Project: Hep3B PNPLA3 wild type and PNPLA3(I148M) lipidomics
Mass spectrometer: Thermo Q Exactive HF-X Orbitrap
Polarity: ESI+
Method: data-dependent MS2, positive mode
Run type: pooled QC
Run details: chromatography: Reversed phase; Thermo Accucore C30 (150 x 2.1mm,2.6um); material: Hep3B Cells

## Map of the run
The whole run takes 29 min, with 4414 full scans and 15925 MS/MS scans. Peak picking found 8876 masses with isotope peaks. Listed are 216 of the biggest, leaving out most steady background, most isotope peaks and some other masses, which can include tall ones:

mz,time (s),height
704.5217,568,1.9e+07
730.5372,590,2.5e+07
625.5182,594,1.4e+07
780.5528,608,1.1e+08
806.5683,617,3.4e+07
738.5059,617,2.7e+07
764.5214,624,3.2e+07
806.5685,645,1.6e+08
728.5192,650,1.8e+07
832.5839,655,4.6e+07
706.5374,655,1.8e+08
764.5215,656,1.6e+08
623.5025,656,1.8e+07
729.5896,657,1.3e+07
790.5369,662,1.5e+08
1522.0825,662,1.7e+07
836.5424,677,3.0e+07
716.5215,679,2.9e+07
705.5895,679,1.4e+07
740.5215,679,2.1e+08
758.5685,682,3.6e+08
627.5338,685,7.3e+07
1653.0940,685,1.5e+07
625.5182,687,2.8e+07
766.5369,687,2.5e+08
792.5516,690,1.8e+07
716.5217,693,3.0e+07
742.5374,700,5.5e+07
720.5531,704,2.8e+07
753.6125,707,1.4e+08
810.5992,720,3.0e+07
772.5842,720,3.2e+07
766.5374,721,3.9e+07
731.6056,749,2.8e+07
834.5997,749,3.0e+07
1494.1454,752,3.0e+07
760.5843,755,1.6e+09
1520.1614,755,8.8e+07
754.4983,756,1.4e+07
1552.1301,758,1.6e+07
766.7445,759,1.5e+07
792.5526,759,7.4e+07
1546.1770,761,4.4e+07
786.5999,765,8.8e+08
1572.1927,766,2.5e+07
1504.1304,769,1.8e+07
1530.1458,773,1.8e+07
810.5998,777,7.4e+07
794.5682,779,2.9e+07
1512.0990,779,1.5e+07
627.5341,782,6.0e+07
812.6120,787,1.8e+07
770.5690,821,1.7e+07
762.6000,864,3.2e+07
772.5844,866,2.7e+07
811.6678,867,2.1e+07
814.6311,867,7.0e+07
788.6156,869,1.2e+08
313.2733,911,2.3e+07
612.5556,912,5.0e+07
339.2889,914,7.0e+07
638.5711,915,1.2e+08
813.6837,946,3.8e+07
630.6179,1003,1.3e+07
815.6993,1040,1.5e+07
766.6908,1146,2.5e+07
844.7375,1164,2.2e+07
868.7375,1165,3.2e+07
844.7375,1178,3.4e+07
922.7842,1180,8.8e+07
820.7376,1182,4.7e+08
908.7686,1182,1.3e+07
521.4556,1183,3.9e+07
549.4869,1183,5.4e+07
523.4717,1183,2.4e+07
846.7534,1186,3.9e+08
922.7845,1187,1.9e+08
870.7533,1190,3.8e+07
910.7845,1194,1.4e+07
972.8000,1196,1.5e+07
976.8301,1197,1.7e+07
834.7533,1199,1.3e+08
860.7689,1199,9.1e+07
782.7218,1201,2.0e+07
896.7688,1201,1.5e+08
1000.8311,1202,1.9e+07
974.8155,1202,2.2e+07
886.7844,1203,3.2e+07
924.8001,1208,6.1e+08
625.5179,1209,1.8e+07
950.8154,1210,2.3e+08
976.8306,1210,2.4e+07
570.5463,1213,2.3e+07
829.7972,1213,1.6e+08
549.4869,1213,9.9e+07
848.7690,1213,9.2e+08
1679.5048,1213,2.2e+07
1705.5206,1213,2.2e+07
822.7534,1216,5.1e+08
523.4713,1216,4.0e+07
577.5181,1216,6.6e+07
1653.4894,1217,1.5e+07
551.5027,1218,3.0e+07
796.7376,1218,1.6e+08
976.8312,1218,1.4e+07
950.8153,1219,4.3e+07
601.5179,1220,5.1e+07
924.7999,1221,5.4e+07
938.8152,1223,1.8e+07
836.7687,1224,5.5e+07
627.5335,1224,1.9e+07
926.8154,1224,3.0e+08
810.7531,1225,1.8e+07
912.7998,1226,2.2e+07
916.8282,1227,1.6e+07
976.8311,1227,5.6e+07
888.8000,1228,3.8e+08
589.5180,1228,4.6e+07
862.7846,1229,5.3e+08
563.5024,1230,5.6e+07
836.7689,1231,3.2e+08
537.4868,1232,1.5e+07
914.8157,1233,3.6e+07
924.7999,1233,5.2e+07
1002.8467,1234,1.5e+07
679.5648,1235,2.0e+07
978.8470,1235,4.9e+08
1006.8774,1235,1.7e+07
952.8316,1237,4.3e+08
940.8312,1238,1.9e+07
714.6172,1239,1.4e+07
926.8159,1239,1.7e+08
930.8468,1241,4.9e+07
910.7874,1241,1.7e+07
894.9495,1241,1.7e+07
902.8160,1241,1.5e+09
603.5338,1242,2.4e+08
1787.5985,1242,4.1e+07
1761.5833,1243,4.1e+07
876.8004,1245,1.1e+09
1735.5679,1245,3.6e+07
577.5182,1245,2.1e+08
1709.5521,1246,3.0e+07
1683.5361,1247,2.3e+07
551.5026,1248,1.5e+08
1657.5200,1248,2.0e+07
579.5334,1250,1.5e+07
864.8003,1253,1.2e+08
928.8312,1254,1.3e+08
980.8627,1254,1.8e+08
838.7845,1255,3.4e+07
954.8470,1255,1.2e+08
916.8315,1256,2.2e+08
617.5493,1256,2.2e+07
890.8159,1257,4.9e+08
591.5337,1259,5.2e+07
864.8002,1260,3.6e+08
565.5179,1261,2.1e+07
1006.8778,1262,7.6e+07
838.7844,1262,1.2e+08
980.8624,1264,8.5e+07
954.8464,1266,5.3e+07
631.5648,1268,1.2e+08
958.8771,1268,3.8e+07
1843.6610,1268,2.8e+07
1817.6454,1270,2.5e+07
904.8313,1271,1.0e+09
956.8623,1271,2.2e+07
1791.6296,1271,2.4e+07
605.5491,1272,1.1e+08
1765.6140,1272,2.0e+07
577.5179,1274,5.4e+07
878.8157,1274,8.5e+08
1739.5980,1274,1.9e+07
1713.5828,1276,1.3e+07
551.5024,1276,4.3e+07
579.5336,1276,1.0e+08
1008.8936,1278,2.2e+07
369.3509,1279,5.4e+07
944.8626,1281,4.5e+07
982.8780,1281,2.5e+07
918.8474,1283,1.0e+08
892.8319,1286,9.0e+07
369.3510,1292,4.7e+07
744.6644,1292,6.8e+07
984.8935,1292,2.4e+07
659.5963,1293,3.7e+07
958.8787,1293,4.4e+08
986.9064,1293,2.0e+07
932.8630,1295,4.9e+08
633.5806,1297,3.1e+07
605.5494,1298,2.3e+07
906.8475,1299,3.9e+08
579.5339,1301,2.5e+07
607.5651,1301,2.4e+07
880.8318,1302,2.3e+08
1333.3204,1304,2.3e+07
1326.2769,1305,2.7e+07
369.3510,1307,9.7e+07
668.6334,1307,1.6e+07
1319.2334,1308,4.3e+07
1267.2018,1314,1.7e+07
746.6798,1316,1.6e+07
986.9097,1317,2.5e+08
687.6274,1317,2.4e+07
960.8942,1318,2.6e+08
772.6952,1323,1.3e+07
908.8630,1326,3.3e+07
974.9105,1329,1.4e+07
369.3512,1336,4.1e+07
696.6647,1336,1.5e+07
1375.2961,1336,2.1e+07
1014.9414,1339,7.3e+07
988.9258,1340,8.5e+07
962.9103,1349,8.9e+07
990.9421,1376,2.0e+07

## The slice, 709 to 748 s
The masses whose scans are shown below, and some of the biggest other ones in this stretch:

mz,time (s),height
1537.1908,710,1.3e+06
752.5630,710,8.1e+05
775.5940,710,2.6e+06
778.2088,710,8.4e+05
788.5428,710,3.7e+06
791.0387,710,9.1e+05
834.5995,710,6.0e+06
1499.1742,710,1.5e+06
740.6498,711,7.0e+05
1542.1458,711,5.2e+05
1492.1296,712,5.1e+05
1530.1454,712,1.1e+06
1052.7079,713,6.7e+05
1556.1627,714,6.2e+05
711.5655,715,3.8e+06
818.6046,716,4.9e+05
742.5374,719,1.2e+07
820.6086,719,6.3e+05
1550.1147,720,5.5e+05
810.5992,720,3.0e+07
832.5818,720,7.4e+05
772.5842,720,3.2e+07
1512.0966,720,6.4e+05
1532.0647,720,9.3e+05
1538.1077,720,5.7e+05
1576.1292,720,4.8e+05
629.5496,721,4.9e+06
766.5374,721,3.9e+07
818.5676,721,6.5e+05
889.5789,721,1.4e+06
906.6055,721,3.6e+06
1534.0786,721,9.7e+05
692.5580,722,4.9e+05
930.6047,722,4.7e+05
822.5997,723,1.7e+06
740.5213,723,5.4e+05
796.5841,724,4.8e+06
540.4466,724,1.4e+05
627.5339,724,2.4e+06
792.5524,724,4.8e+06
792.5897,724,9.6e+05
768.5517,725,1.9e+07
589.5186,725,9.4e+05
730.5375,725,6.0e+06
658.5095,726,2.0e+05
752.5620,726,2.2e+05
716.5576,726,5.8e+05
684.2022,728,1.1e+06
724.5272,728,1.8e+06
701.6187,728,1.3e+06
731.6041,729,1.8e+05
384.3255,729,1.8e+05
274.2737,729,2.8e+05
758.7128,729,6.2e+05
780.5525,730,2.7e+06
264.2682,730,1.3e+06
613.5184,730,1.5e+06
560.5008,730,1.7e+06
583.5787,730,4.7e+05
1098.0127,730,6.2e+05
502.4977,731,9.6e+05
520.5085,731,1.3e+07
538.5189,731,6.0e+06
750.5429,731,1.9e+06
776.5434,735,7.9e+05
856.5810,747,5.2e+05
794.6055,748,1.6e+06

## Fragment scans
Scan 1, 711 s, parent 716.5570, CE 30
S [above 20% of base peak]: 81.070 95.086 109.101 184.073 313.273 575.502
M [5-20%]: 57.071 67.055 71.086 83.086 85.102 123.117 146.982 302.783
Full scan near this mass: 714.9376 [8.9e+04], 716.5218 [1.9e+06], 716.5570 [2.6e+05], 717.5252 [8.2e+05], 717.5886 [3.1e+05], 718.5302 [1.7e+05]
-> Ion C40H79NO7P+, likely [M+H]+ of C40H78NO7P; structure open. The spectrum may be mixed.
Peak formulas, by exact mass:
57.071 C4H9+
67.055 C5H7+
71.086 C5H11+
81.070 C6H9+
83.086 C6H11+
85.102 C6H13+
95.086 C7H11+
109.101 C8H13+
123.117 C9H15+
184.073 C5H15NO4P+

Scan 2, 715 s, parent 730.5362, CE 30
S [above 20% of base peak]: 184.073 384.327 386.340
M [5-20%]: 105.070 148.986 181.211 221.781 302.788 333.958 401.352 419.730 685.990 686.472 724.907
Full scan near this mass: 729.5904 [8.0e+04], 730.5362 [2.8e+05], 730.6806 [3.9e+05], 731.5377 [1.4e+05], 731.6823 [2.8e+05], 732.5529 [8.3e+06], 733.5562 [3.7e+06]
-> Ion C40H77NO8P+, likely [M+H]+ of C40H76NO8P; structure open. The spectrum may be mixed.
Peak formulas, by exact mass:
105.070 C8H9+
184.073 C5H15NO4P+
384.327 C26H42NO+

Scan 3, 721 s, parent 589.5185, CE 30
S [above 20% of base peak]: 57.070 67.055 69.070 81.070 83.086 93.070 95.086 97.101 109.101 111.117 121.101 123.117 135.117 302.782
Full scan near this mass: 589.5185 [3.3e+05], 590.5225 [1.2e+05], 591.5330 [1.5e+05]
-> Composition C38H69O4+; not identified further. Class: Glycerolipids.
Peak formulas, by exact mass:
57.070 C4H9+
67.055 C5H7+
69.070 C5H9+
81.070 C6H9+
83.086 C6H11+
93.070 C7H9+
95.086 C7H11+
97.101 C7H13+
109.101 C8H13+
111.117 C8H15+
121.101 C9H13+
123.117 C9H15+
135.117 C10H15+

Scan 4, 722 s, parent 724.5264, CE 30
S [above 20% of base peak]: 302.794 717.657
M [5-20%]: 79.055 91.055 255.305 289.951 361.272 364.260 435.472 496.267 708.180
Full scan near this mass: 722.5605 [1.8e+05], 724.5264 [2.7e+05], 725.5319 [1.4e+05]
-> Best ion formula, uncertain: C41H75NO7P+. Much of the strong signal is not assigned to this ion.

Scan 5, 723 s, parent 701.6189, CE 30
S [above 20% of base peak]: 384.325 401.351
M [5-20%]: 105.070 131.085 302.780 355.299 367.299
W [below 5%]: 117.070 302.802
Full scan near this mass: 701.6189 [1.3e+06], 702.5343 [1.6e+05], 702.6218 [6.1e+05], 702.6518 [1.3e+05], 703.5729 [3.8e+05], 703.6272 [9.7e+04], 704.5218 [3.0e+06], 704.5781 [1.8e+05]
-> Best ion formula, uncertain: C44H81N2O4+.
Peak formulas, by exact mass:
105.070 C8H9+
117.070 C9H9+
131.085 C10H11+
Possible structures for C44H80N2O4 [M+H]+ (probability):
CCCCCCC(O)CCCCCCCCCCC(=O)NCc1cccc(CNC(=O)CCCCCCCCCCC(O)CCCCCC)c1, p=0.49
none of these, p=0.51

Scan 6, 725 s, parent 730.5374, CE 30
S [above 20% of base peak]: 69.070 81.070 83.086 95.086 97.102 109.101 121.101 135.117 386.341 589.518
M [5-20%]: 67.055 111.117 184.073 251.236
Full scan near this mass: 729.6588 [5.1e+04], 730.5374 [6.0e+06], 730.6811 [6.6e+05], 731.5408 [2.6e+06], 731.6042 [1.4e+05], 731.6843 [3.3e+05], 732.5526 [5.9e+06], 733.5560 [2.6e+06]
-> Composition C40H77NO8P+; not identified further. Class: Glycerophospholipids.
Peak formulas, by exact mass:
67.055 C5H7+
69.070 C5H9+
81.070 C6H9+
83.086 C6H11+
95.086 C7H11+
97.102 C7H13+
109.101 C8H13+
111.117 C8H15+
121.101 C9H13+
135.117 C10H15+
184.073 C5H15NO4P+

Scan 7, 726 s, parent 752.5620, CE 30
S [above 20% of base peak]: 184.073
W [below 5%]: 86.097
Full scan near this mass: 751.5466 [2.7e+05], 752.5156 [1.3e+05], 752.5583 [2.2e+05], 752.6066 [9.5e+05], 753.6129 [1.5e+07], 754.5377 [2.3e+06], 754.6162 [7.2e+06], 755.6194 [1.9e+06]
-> Ranked ion formulas (unconfirmed): C41H79NNaO9+ 0.16. The spectrum may be mixed.

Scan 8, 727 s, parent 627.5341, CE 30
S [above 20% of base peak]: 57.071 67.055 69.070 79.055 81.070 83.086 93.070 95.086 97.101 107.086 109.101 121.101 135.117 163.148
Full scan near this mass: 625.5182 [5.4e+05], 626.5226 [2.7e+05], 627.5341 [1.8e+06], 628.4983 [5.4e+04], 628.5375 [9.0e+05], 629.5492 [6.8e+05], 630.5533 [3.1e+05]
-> Best ion formula, uncertain: C41H71O4+. Class: Glycerolipids.
Peak formulas, by exact mass:
57.071 C4H9+
67.055 C5H7+
69.070 C5H9+
79.055 C6H7+
81.070 C6H9+
83.086 C6H11+
93.070 C7H9+
95.086 C7H11+
97.101 C7H13+
107.086 C8H11+
109.101 C8H13+
121.101 C9H13+
135.117 C10H15+
163.148 C12H19+

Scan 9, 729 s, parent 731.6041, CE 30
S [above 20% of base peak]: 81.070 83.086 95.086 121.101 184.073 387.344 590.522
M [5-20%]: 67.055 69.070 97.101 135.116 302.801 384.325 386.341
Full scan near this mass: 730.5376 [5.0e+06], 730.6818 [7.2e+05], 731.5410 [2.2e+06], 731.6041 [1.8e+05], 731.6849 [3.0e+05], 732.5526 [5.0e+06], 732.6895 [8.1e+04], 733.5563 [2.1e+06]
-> Composition C41H84N2O6P+; not identified further. Class: Sphingolipids. This scan alone may not settle the call. The spectrum may be mixed.
Peak formulas, by exact mass:
67.055 C5H7+
69.070 C5H9+
81.070 C6H9+
83.086 C6H11+
95.086 C7H11+
97.101 C7H13+
121.101 C9H13+
135.116 C10H15+
184.073 C5H15NO4P+

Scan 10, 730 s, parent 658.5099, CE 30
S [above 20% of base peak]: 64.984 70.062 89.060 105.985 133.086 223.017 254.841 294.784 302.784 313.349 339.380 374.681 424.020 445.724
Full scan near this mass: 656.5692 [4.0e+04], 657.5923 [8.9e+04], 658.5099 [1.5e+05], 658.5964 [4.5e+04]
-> Not annotated.

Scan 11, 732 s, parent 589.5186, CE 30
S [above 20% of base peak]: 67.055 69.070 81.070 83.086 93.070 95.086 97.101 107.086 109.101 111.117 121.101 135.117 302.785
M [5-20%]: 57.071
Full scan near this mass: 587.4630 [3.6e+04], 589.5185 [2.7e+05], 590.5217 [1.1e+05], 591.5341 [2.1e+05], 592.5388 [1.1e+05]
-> Ion C38H69O4+, likely [M+H-H2O]+ of C38H70O5; structure open. Class: Glycerolipids.
Peak formulas, by exact mass:
57.071 C4H9+
67.055 C5H7+
69.070 C5H9+
81.070 C6H9+
83.086 C6H11+
93.070 C7H9+
95.086 C7H11+
97.101 C7H13+
107.086 C8H11+
109.101 C8H13+
111.117 C8H15+
121.101 C9H13+
135.117 C10H15+

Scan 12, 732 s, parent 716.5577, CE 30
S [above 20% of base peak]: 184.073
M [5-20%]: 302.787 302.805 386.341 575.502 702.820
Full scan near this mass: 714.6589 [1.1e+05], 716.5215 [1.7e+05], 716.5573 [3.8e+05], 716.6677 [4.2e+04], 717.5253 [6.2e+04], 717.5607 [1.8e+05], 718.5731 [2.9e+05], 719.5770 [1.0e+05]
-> Lipid: PC O-32:2 (C40H78NO7P, [M+H]+).
Peak formulas, by exact mass:
184.073 C5H15NO4P+

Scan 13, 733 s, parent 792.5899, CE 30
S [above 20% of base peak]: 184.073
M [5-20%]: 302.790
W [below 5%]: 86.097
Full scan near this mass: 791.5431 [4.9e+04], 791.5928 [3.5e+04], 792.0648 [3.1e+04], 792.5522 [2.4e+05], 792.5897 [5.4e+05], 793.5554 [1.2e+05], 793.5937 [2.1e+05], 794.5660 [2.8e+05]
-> Level 3: PC O-38:6 | C46H82NO7P | [M+H]+.
Peak formulas, by exact mass:
86.097 C5H12N+
184.073 C5H15NO4P+

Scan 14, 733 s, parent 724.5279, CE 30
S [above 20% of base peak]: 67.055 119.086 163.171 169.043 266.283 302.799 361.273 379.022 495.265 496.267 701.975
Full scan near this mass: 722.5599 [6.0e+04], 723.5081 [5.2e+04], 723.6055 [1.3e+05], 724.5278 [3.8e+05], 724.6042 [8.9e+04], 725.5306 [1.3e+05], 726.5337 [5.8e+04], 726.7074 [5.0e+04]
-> Best ion formula, uncertain: C41H75NO7P+. This scan alone may not settle the call.

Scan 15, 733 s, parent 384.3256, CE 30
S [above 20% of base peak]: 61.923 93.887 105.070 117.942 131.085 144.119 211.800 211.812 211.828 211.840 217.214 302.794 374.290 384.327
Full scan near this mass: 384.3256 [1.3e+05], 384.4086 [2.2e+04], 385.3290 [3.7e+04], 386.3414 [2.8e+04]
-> Composition C26H42NO+; not identified further. Possibly formed in the source. Much of the strong signal is not assigned to this ion.

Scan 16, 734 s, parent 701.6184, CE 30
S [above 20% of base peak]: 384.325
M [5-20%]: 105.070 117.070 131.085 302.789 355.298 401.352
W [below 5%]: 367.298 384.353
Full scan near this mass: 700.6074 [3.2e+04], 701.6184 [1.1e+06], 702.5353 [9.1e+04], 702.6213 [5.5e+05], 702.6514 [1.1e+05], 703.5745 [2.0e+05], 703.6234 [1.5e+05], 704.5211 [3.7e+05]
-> Best ion formula, uncertain: C44H81N2O4+.
Peak formulas, by exact mass:
105.070 C8H9+
117.070 C9H9+
131.085 C10H11+
Possible structures for C44H80N2O4 [M+H]+ (probability):
CCCCCCC(O)CCCCCCCCCCC(=O)NCc1cccc(CNC(=O)CCCCCCCCCCC(O)CCCCCC)c1, p=0.49
none of these, p=0.51

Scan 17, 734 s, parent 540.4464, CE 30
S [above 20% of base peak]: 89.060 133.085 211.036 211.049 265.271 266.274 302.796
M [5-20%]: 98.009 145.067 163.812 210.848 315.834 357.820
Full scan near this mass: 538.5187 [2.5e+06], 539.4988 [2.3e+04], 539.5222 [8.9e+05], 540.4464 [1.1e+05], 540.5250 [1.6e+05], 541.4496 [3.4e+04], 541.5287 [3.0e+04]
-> Best ion formula, uncertain: C28H62NO8+. This spectrum alone may not be enough to confirm it. Much of the strong signal is not assigned to this ion. The spectrum may be mixed.

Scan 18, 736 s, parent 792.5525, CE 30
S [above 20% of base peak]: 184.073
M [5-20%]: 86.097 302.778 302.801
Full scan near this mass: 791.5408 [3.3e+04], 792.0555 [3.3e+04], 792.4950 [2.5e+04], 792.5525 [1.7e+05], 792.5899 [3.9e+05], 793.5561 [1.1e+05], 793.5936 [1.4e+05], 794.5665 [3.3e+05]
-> Best ion formula, uncertain: C45H79NO8P+.
Peak formulas, by exact mass:
86.097 C5H12N+
184.073 C5H15NO4P+

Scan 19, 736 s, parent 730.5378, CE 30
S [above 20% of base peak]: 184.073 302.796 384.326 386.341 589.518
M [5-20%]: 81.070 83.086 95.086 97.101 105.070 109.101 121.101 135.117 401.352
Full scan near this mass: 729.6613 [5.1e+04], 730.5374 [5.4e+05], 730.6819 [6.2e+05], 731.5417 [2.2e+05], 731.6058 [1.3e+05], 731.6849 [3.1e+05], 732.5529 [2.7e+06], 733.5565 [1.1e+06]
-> Composition C40H77NO8P+; not identified further. Class: Glycerophospholipids.
Peak formulas, by exact mass:
81.070 C6H9+
83.086 C6H11+
95.086 C7H11+
97.101 C7H13+
105.070 C8H9+
109.101 C8H13+
121.101 C9H13+
135.117 C10H15+
184.073 C5H15NO4P+

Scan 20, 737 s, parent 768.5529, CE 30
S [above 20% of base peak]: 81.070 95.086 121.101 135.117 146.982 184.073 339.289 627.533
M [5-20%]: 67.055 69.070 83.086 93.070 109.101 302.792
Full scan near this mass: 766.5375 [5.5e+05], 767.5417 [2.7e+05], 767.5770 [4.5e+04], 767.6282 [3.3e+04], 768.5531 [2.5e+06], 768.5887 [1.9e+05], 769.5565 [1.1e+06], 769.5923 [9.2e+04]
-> Best ion formula, uncertain: C43H79NO8P+. Class: Glycerophospholipids.
Peak formulas, by exact mass:
67.055 C5H7+
69.070 C5H9+
81.070 C6H9+
83.086 C6H11+
93.070 C7H9+
95.086 C7H11+
109.101 C8H13+
121.101 C9H13+
135.117 C10H15+
184.073 C5H15NO4P+

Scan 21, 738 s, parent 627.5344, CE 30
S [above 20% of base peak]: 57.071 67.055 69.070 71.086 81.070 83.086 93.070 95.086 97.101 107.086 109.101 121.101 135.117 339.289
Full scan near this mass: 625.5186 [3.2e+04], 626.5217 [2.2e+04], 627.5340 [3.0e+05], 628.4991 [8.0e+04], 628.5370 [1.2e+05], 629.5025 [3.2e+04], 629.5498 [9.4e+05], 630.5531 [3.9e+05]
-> Ion C41H71O4+, likely [M+H-H2O]+ of C41H72O5; structure open. Class: Glycerolipids.
Peak formulas, by exact mass:
57.071 C4H9+
67.055 C5H7+
69.070 C5H9+
71.086 C5H11+
81.070 C6H9+
83.086 C6H11+
93.070 C7H9+
95.086 C7H11+
97.101 C7H13+
107.086 C8H11+
109.101 C8H13+
121.101 C9H13+
135.117 C10H15+

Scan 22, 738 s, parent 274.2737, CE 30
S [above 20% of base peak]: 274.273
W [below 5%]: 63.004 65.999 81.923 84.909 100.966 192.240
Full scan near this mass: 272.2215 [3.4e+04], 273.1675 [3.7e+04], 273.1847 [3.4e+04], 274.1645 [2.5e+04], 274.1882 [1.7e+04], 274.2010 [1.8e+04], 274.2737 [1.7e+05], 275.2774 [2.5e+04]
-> Best ion formula, uncertain: C16H36NO2+.

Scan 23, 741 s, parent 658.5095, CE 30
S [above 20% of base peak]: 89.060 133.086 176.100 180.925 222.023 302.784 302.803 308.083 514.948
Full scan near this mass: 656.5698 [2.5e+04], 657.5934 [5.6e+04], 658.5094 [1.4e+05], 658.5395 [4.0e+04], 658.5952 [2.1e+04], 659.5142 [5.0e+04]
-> Best ion formula, uncertain: C33H72NO11+.

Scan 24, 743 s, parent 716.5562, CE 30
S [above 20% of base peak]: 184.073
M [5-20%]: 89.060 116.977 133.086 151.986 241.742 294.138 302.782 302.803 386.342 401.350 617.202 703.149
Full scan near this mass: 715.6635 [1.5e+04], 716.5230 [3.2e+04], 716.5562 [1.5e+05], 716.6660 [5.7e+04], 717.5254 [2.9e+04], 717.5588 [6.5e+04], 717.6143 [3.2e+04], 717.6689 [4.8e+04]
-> Level 3: PC O-32:2 | C40H78NO7P | [M+H]+. Sum composition; the individual chains are not resolved.
Peak formulas, by exact mass:
184.073 C5H15NO4P+
386.342 C26H44NO+

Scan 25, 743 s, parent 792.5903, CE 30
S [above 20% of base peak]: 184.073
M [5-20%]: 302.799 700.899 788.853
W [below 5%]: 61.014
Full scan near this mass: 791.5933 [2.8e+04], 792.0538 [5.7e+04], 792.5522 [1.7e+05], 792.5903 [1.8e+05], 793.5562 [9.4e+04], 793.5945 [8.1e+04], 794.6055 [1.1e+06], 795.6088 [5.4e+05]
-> Lipid: PC O-38:6 (C46H82NO7P, [M+H]+).
Peak formulas, by exact mass:
184.073 C5H15NO4P+

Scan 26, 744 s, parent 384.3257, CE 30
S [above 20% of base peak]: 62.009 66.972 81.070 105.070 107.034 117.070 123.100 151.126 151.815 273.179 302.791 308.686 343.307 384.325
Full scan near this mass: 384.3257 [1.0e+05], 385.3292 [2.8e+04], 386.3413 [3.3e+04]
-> Best ion formula, uncertain: C26H42NO+. Possibly formed in the source. Much of the strong signal is not assigned to this ion.

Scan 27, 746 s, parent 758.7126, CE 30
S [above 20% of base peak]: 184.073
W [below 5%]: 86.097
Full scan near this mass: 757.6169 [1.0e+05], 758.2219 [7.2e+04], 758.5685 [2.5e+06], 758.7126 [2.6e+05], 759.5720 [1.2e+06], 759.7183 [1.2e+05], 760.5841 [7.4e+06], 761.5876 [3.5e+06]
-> Ranked ion formulas (unconfirmed): C46H97NO4P+ 0.09. The spectrum may be mixed.

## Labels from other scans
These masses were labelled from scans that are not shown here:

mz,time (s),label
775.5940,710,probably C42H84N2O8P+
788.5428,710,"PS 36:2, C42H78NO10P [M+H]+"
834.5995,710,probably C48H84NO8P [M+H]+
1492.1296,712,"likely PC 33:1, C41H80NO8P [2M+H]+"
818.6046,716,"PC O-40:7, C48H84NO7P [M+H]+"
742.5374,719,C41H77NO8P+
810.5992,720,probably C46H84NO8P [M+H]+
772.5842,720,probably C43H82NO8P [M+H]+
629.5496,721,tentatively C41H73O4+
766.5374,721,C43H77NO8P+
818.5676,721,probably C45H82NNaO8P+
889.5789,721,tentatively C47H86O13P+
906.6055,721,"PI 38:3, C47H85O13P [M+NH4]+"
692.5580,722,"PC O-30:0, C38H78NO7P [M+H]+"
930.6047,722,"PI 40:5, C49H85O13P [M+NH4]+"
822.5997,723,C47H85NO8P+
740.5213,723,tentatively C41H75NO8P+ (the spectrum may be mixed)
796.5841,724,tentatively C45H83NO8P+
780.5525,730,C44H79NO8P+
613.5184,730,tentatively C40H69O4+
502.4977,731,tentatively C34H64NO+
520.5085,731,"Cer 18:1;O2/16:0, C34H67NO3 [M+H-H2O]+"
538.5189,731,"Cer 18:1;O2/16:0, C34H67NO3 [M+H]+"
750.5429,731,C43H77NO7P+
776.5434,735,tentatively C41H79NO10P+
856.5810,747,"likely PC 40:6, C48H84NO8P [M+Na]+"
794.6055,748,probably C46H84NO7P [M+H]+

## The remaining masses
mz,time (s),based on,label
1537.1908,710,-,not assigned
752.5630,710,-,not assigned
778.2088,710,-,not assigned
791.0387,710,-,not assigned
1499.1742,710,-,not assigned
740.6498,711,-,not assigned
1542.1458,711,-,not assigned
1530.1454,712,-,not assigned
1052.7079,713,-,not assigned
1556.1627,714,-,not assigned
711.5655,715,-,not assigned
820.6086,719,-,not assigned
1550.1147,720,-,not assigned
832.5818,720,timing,probably [M+Na]+ of the molecule that gives 810.5992 (C46H84NO8P)
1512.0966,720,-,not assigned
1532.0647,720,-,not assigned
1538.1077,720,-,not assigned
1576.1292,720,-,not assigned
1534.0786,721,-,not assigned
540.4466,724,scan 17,tentatively C28H62NO8+ (the spectrum may be mixed)
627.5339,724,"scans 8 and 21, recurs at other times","probably C41H72O5 [M+H-H2O]+ (perhaps background, or a peak's tail)"
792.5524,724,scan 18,tentatively C45H79NO8P+
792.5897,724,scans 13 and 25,"PC O-38:6, C46H82NO7P [M+H]+"
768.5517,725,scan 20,tentatively C43H79NO8P+
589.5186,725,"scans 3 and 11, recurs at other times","probably C38H70O5 [M+H-H2O]+ (perhaps background, or a peak's tail)"
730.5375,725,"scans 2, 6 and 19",probably C40H76NO8P [M+H]+ (the spectrum may be mixed)
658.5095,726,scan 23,tentatively C33H72NO11+
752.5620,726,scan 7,not assigned
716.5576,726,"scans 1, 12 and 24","PC O-32:2, C40H78NO7P [M+H]+"
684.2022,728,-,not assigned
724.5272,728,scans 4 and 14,tentatively C41H75NO7P+ (the spectrum may be mixed)
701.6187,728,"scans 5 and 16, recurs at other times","tentatively C44H81N2O4+ (perhaps background, or a peak's tail)"
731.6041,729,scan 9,probably C41H84N2O6P+ (the spectrum may be mixed)
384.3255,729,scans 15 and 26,probably C26H42NO+ (the spectrum may be mixed)
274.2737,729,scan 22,tentatively C16H36NO2+
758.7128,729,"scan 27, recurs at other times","not assigned (perhaps background, or a peak's tail)"
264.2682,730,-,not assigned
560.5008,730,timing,probably [M+Na]+ of the molecule that gives 538.5189 (Cer 18:1;O2/16:0)
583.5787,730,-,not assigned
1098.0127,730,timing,probably [2M+Na]+ of the molecule that gives 538.5189 (Cer 18:1;O2/16:0)

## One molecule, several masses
- At 720 s, 2 masses probably come from one molecule, C46H84NO8P: 810.5992 [M+H]+ and 832.5818 [M+Na]+.
- At 731 s, 3 masses probably come from one molecule, Cer 18:1;O2/16:0 (C34H67NO3): 538.5189 [M+H]+, 560.5008 [M+Na]+ and 1098.0127 [2M+Na]+.